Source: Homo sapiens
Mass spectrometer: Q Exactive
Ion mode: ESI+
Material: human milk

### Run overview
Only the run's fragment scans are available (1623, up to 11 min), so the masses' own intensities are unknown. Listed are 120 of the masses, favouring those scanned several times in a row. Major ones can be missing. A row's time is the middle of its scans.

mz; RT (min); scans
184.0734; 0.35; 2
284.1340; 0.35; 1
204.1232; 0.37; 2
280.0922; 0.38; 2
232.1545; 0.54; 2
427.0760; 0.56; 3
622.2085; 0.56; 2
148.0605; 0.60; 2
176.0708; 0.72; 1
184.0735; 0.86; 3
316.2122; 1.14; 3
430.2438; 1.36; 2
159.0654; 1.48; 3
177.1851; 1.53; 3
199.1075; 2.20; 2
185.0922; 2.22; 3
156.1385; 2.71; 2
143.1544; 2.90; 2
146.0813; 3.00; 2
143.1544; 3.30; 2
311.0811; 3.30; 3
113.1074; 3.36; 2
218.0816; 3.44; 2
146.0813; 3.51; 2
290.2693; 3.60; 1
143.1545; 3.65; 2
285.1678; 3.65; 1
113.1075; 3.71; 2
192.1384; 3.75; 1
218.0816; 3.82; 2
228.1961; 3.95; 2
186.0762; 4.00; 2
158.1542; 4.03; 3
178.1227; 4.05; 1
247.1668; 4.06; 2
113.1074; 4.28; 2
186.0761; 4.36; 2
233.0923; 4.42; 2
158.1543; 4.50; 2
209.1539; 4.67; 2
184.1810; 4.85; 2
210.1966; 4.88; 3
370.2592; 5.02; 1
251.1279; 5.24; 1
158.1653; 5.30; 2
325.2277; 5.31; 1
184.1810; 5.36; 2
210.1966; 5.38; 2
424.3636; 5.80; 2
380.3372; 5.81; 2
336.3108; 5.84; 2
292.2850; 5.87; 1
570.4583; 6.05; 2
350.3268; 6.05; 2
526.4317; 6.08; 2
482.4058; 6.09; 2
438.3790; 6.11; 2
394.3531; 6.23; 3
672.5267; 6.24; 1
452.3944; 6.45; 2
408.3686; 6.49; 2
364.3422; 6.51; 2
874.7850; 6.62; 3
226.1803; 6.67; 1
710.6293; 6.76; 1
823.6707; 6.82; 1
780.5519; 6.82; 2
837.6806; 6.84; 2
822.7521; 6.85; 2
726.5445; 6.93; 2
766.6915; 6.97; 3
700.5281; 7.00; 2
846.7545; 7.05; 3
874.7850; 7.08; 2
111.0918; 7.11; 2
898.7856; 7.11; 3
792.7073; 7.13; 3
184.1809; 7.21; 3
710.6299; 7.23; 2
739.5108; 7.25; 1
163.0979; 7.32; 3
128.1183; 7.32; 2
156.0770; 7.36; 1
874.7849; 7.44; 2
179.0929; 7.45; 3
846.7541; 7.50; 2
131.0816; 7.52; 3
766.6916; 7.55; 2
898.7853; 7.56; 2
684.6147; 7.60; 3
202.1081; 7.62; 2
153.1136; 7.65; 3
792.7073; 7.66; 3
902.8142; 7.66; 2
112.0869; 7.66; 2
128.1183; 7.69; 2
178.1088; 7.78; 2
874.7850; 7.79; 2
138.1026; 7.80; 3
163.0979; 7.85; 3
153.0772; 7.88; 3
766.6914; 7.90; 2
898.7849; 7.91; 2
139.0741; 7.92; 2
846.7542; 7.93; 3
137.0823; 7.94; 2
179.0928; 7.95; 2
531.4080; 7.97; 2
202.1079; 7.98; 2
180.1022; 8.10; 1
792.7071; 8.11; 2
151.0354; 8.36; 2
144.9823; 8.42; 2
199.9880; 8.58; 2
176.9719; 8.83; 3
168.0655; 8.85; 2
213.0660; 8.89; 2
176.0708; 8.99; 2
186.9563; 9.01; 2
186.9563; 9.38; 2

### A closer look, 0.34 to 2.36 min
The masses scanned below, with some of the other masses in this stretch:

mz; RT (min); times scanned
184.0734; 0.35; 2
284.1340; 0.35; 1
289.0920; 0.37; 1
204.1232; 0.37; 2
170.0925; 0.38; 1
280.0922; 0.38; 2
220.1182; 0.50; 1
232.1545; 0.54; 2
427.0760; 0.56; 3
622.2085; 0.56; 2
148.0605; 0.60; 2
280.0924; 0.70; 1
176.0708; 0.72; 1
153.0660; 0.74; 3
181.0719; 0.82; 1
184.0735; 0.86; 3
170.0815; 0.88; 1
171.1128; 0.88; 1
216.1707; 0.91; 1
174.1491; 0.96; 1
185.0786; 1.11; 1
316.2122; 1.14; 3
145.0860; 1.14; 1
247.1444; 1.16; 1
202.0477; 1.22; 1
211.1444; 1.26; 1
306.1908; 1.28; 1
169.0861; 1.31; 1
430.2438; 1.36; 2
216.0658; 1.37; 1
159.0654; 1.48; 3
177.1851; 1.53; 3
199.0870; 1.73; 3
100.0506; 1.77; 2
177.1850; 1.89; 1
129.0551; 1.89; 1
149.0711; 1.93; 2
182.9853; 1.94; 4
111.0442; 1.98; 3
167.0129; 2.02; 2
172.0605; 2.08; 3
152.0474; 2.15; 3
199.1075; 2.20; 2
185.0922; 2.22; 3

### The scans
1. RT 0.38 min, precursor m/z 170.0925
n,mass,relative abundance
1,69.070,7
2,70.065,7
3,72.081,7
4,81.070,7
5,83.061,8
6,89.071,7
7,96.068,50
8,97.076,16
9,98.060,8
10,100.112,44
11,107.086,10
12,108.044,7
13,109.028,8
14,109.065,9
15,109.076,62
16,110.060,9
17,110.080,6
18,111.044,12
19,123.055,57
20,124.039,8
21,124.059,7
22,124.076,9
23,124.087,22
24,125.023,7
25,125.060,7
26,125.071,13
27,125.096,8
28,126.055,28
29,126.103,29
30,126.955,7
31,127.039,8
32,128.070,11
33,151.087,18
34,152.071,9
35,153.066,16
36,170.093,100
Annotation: Likely formula C7H11N3O2 ([M+H]+, ion C7H12N3O2+).
Ranked candidates for C7H11N3O2 [M+H]+:
- 0.21 3-methylhistidine, Cn1cncc1CC(N)C(=O)O
- 0.07 1-Methyl-L-histidine, Cn1cnc(CC(N)C(=O)O)c1
- 0.72 not listed
Peaks:
- 69.070 = C5H9+
- 70.065 = C4H8N+
- 72.081 = C4H10N+
- 81.070 = C6H9+
- 83.061 = C4H7N2+
- 89.071 = C3H9N2O+
- 97.076 = C5H9N2+
- 98.060 = C5H8NO+
- 108.044 = C6H6NO+
- 109.028 = C6H5O2+
- 109.076 = C6H9N2+
- 110.060 = C6H8NO+
- 111.044 = C6H7O2+
- 123.055 = C6H7N2O+
- 124.039 = C6H6NO2+
- 124.087 = C6H10N3+
- 125.071 = C6H9N2O+
- 126.055 = C6H8NO2+
- 126.103 = C6H12N3+
- 128.070 = C6H10NO2+
- 153.066 = C7H9N2O2+
- 170.093 = C7H12N3O2+ (precursor)

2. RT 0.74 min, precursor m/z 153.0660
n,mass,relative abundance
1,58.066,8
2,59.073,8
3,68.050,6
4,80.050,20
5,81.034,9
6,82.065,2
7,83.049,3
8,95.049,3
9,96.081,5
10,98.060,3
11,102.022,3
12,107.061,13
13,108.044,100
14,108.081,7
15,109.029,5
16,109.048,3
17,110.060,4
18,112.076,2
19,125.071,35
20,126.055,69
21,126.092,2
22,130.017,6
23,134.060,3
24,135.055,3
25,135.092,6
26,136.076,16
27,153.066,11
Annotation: Likely formula C7H8N2O2 ([M+H]+, ion C7H9N2O2+).
Peaks:
- 68.050 = C4H6N+
- 80.050 = C5H6N+
- 81.034 = C5H5O+
- 107.061 = C6H7N2+
- 108.044 = C6H6NO+
- 109.029 = C6H5O2+
- 125.071 = C6H9N2O+
- 126.055 = C6H8NO2+
- 153.066 = C7H9N2O2+ (precursor)

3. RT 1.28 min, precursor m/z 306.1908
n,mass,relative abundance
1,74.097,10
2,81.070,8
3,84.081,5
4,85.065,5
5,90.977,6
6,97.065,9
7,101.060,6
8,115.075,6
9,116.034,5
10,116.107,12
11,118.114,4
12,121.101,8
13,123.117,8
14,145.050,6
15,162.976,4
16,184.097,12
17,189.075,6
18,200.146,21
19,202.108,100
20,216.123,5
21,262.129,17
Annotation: Best ion formula, uncertain: C14H28NO6+. A better scan would help confirm this.
Peaks:
- 74.097 = C4H12N+
- 81.070 = C6H9+
- 84.081 = C5H10N+
- 85.065 = C5H9O+
- 97.065 = C6H9O+
- 101.060 = C5H9O2+
- 115.075 = C6H11O2+
- 116.034 = C4H6NO3+
- 116.107 = C6H14NO+
- 121.101 = C9H13+
- 123.117 = C9H15+
- 145.050 = C6H9O4+
- 189.075 = C8H13O5+
- 202.108 = C9H16NO4+
- 216.123 = C10H18NO4+
- 262.129 = C11H20NO6+

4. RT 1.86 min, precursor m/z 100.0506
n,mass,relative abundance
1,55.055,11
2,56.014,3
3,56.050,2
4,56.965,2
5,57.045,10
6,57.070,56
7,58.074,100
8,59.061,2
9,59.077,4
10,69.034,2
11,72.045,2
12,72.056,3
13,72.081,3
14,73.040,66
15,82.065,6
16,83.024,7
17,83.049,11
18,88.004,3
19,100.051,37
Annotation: Likely formula C3H5N3O ([M+H]+, ion C3H6N3O+). Some main peaks are unassigned, so the spectrum may be mixed.

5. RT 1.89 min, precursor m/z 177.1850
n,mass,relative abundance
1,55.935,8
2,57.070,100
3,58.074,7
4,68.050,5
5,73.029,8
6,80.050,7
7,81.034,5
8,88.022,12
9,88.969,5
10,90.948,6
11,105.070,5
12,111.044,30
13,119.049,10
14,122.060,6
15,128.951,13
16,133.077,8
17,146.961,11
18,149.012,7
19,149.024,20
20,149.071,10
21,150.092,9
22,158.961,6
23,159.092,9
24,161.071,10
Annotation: Best ion formula, uncertain: C10H25O2+.

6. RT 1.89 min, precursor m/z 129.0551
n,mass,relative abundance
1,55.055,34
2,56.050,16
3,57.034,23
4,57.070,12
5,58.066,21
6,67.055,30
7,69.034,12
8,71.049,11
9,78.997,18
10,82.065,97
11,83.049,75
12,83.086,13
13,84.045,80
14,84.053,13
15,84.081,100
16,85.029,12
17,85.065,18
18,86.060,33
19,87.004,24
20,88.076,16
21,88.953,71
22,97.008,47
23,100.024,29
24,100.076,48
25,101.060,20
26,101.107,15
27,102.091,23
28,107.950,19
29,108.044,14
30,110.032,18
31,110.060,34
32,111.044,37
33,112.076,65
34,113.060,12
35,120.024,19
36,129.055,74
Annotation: Losses from the precursor: H2O to 111.044, CO to 101.060, CH2O2 to 83.049, C2H2O3 to 55.055. Small ions: 113.060 C6H9O2+, 111.044 C6H7O2+, 101.060 C5H9O2+, 85.065 C5H9O+, 85.029 C4H5O2+, 84.045 C4H6NO+, 83.049 C5H7O+, 71.049 C4H7O+, 69.034 C4H5O+, 67.055 C5H7+, 57.070 C4H9+, 57.034 C3H5O+, 55.055 C4H7+. Formula: undetermined. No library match.

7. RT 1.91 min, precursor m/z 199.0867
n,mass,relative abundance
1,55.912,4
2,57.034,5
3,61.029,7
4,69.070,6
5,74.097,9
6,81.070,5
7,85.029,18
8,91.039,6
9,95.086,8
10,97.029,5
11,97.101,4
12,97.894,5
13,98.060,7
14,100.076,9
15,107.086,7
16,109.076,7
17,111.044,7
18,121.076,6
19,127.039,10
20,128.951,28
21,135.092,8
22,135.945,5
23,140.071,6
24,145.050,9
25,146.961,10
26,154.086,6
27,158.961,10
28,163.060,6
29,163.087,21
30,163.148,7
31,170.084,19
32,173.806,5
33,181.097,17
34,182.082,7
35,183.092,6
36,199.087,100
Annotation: Small ions: 135.092 C8H11N2+, 121.076 C7H9N2+, 107.086 C8H11+, 97.101 C7H13+, 95.086 C7H11+, 81.070 C6H9+, 74.097 C4H12N+, 69.070 C5H9+, 61.029 C2H5O2+. Formula: undetermined. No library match.

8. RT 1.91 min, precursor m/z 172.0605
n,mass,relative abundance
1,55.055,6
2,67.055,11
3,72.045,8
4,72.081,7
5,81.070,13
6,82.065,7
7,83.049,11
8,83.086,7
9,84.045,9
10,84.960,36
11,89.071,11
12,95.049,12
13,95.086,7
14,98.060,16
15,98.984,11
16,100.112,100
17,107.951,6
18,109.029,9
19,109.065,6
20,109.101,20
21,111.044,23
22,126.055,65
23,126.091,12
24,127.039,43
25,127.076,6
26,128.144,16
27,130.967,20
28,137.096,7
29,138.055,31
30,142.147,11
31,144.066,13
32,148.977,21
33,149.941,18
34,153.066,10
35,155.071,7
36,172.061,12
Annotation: Ion formula C7H10NO4+; adduct and structure open. A better scan would help confirm this.

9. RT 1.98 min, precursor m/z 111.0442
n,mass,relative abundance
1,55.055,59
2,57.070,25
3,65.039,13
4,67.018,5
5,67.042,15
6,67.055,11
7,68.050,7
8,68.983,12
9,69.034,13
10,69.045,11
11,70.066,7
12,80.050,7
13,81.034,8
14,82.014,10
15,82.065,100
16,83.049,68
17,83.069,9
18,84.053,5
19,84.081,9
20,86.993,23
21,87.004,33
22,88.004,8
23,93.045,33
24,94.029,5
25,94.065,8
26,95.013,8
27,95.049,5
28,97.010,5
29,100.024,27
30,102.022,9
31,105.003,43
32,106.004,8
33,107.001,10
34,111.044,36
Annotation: Likely formula C6H6O2 ([M+H]+, ion C6H7O2+).

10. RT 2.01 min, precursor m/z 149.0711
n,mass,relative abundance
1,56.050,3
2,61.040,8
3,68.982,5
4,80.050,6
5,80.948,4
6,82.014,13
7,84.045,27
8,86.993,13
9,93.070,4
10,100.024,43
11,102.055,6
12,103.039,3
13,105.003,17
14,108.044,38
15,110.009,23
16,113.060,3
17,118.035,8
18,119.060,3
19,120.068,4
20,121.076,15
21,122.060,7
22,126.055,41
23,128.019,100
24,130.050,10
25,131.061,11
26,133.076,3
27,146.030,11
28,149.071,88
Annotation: Ion formula C8H9N2O+; adduct and structure open. This ion alone may not settle the call. Some main peaks are unassigned, so the spectrum may be mixed.

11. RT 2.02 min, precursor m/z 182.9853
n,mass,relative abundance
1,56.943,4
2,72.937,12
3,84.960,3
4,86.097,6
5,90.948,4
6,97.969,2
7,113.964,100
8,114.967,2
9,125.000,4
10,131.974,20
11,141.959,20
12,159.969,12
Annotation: Likely inorganic or metal-containing ion.

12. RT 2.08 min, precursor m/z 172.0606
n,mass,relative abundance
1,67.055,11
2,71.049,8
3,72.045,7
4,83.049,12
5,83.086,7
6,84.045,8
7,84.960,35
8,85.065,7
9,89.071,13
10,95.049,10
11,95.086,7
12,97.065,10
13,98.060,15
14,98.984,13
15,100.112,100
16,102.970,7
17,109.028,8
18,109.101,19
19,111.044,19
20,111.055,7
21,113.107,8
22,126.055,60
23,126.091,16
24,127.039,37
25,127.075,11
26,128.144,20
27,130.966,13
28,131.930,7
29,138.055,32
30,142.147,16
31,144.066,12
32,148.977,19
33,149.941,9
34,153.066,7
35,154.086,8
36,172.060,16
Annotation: Ion formula C7H10NO4+; adduct and structure open. A better scan would help confirm this.

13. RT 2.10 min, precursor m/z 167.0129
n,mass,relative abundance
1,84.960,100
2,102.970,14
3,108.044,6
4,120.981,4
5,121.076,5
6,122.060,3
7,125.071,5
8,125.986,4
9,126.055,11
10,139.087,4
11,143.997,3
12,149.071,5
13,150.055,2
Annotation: Probably not a sample metabolite as such: calcium adduct ion, CaC5H7N2O2+.

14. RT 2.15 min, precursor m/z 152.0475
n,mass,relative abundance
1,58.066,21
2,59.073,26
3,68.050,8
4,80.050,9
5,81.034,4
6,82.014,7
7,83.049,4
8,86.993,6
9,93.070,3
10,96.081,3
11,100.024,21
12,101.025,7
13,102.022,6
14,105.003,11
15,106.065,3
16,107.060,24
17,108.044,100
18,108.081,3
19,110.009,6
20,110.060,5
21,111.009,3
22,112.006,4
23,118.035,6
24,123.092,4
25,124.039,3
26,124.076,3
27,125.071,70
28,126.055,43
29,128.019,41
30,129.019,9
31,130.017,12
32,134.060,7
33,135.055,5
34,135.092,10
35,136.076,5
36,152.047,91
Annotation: Small ions: 108.044 C6H6NO+, 80.050 C5H6N+, 68.050 C4H6N+, 58.066 C3H8N+. Formula: undetermined. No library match.

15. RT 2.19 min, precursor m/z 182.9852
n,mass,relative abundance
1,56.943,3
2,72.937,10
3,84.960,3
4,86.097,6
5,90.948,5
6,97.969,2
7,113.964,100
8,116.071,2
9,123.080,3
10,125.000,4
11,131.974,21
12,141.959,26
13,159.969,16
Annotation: Likely inorganic or metal-containing ion.

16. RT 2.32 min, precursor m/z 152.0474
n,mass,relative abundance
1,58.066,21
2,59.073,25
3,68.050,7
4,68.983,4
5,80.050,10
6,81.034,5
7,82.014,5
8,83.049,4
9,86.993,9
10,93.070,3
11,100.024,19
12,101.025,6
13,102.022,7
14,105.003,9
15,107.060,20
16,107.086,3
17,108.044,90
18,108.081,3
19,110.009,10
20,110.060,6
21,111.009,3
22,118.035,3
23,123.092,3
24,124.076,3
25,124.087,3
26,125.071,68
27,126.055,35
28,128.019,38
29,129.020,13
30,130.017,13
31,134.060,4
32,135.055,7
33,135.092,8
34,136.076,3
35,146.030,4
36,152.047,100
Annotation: Best ion formula, uncertain: C6H11KNO+. This ion alone may not settle the call. Some main peaks are unassigned, so the spectrum may be mixed.

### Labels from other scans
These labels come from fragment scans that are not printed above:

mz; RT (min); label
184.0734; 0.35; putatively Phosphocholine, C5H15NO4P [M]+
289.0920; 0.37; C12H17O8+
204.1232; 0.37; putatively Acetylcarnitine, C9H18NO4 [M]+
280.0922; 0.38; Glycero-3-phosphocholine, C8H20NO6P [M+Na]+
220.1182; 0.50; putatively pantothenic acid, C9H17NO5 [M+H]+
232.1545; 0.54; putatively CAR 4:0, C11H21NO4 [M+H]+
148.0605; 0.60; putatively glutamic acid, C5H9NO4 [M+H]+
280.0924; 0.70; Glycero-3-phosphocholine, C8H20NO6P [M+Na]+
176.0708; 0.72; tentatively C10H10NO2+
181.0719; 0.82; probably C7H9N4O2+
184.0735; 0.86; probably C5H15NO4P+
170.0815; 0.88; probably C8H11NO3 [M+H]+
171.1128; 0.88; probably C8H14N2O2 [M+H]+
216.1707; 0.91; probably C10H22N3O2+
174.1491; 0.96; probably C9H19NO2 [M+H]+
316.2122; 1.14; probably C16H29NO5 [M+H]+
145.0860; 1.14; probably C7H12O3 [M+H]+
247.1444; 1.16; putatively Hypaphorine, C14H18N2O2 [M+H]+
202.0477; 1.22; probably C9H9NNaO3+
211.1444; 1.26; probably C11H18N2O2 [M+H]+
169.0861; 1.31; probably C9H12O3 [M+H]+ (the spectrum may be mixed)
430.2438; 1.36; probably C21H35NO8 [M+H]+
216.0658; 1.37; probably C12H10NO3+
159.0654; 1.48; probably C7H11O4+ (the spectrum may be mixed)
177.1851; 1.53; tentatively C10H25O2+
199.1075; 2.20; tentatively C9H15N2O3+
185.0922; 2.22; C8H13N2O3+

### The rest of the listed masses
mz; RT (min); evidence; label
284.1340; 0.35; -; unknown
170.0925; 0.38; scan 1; probably C7H11N3O2 [M+H]+
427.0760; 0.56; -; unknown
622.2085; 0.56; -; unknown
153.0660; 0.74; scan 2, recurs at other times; probably C7H8N2O2 [M+H]+ (perhaps background, or a peak's tail)
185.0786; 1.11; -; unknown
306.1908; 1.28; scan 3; tentatively C14H28NO6+
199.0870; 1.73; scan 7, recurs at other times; unknown (perhaps background, or a peak's tail)
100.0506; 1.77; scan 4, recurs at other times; probably C3H5N3O [M+H]+ (the spectrum may be mixed) (perhaps background, or a peak's tail)
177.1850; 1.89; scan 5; tentatively C10H25O2+
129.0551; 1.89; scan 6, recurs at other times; unknown (perhaps background, or a peak's tail)
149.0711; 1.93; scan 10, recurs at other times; probably C8H9N2O+ (the spectrum may be mixed) (perhaps background, or a peak's tail)
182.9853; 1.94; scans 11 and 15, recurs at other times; probably an inorganic or metal-containing ion (perhaps background, or a peak's tail)
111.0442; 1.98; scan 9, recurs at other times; probably C6H6O2 [M+H]+ (perhaps background, or a peak's tail)
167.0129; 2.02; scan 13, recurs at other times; probably a calcium adduct ion (perhaps background, or a peak's tail)
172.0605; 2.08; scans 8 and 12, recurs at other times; probably C7H10NO4+ (perhaps background, or a peak's tail)
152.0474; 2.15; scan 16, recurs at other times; tentatively C6H11KNO+ (the spectrum may be mixed) (perhaps background, or a peak's tail)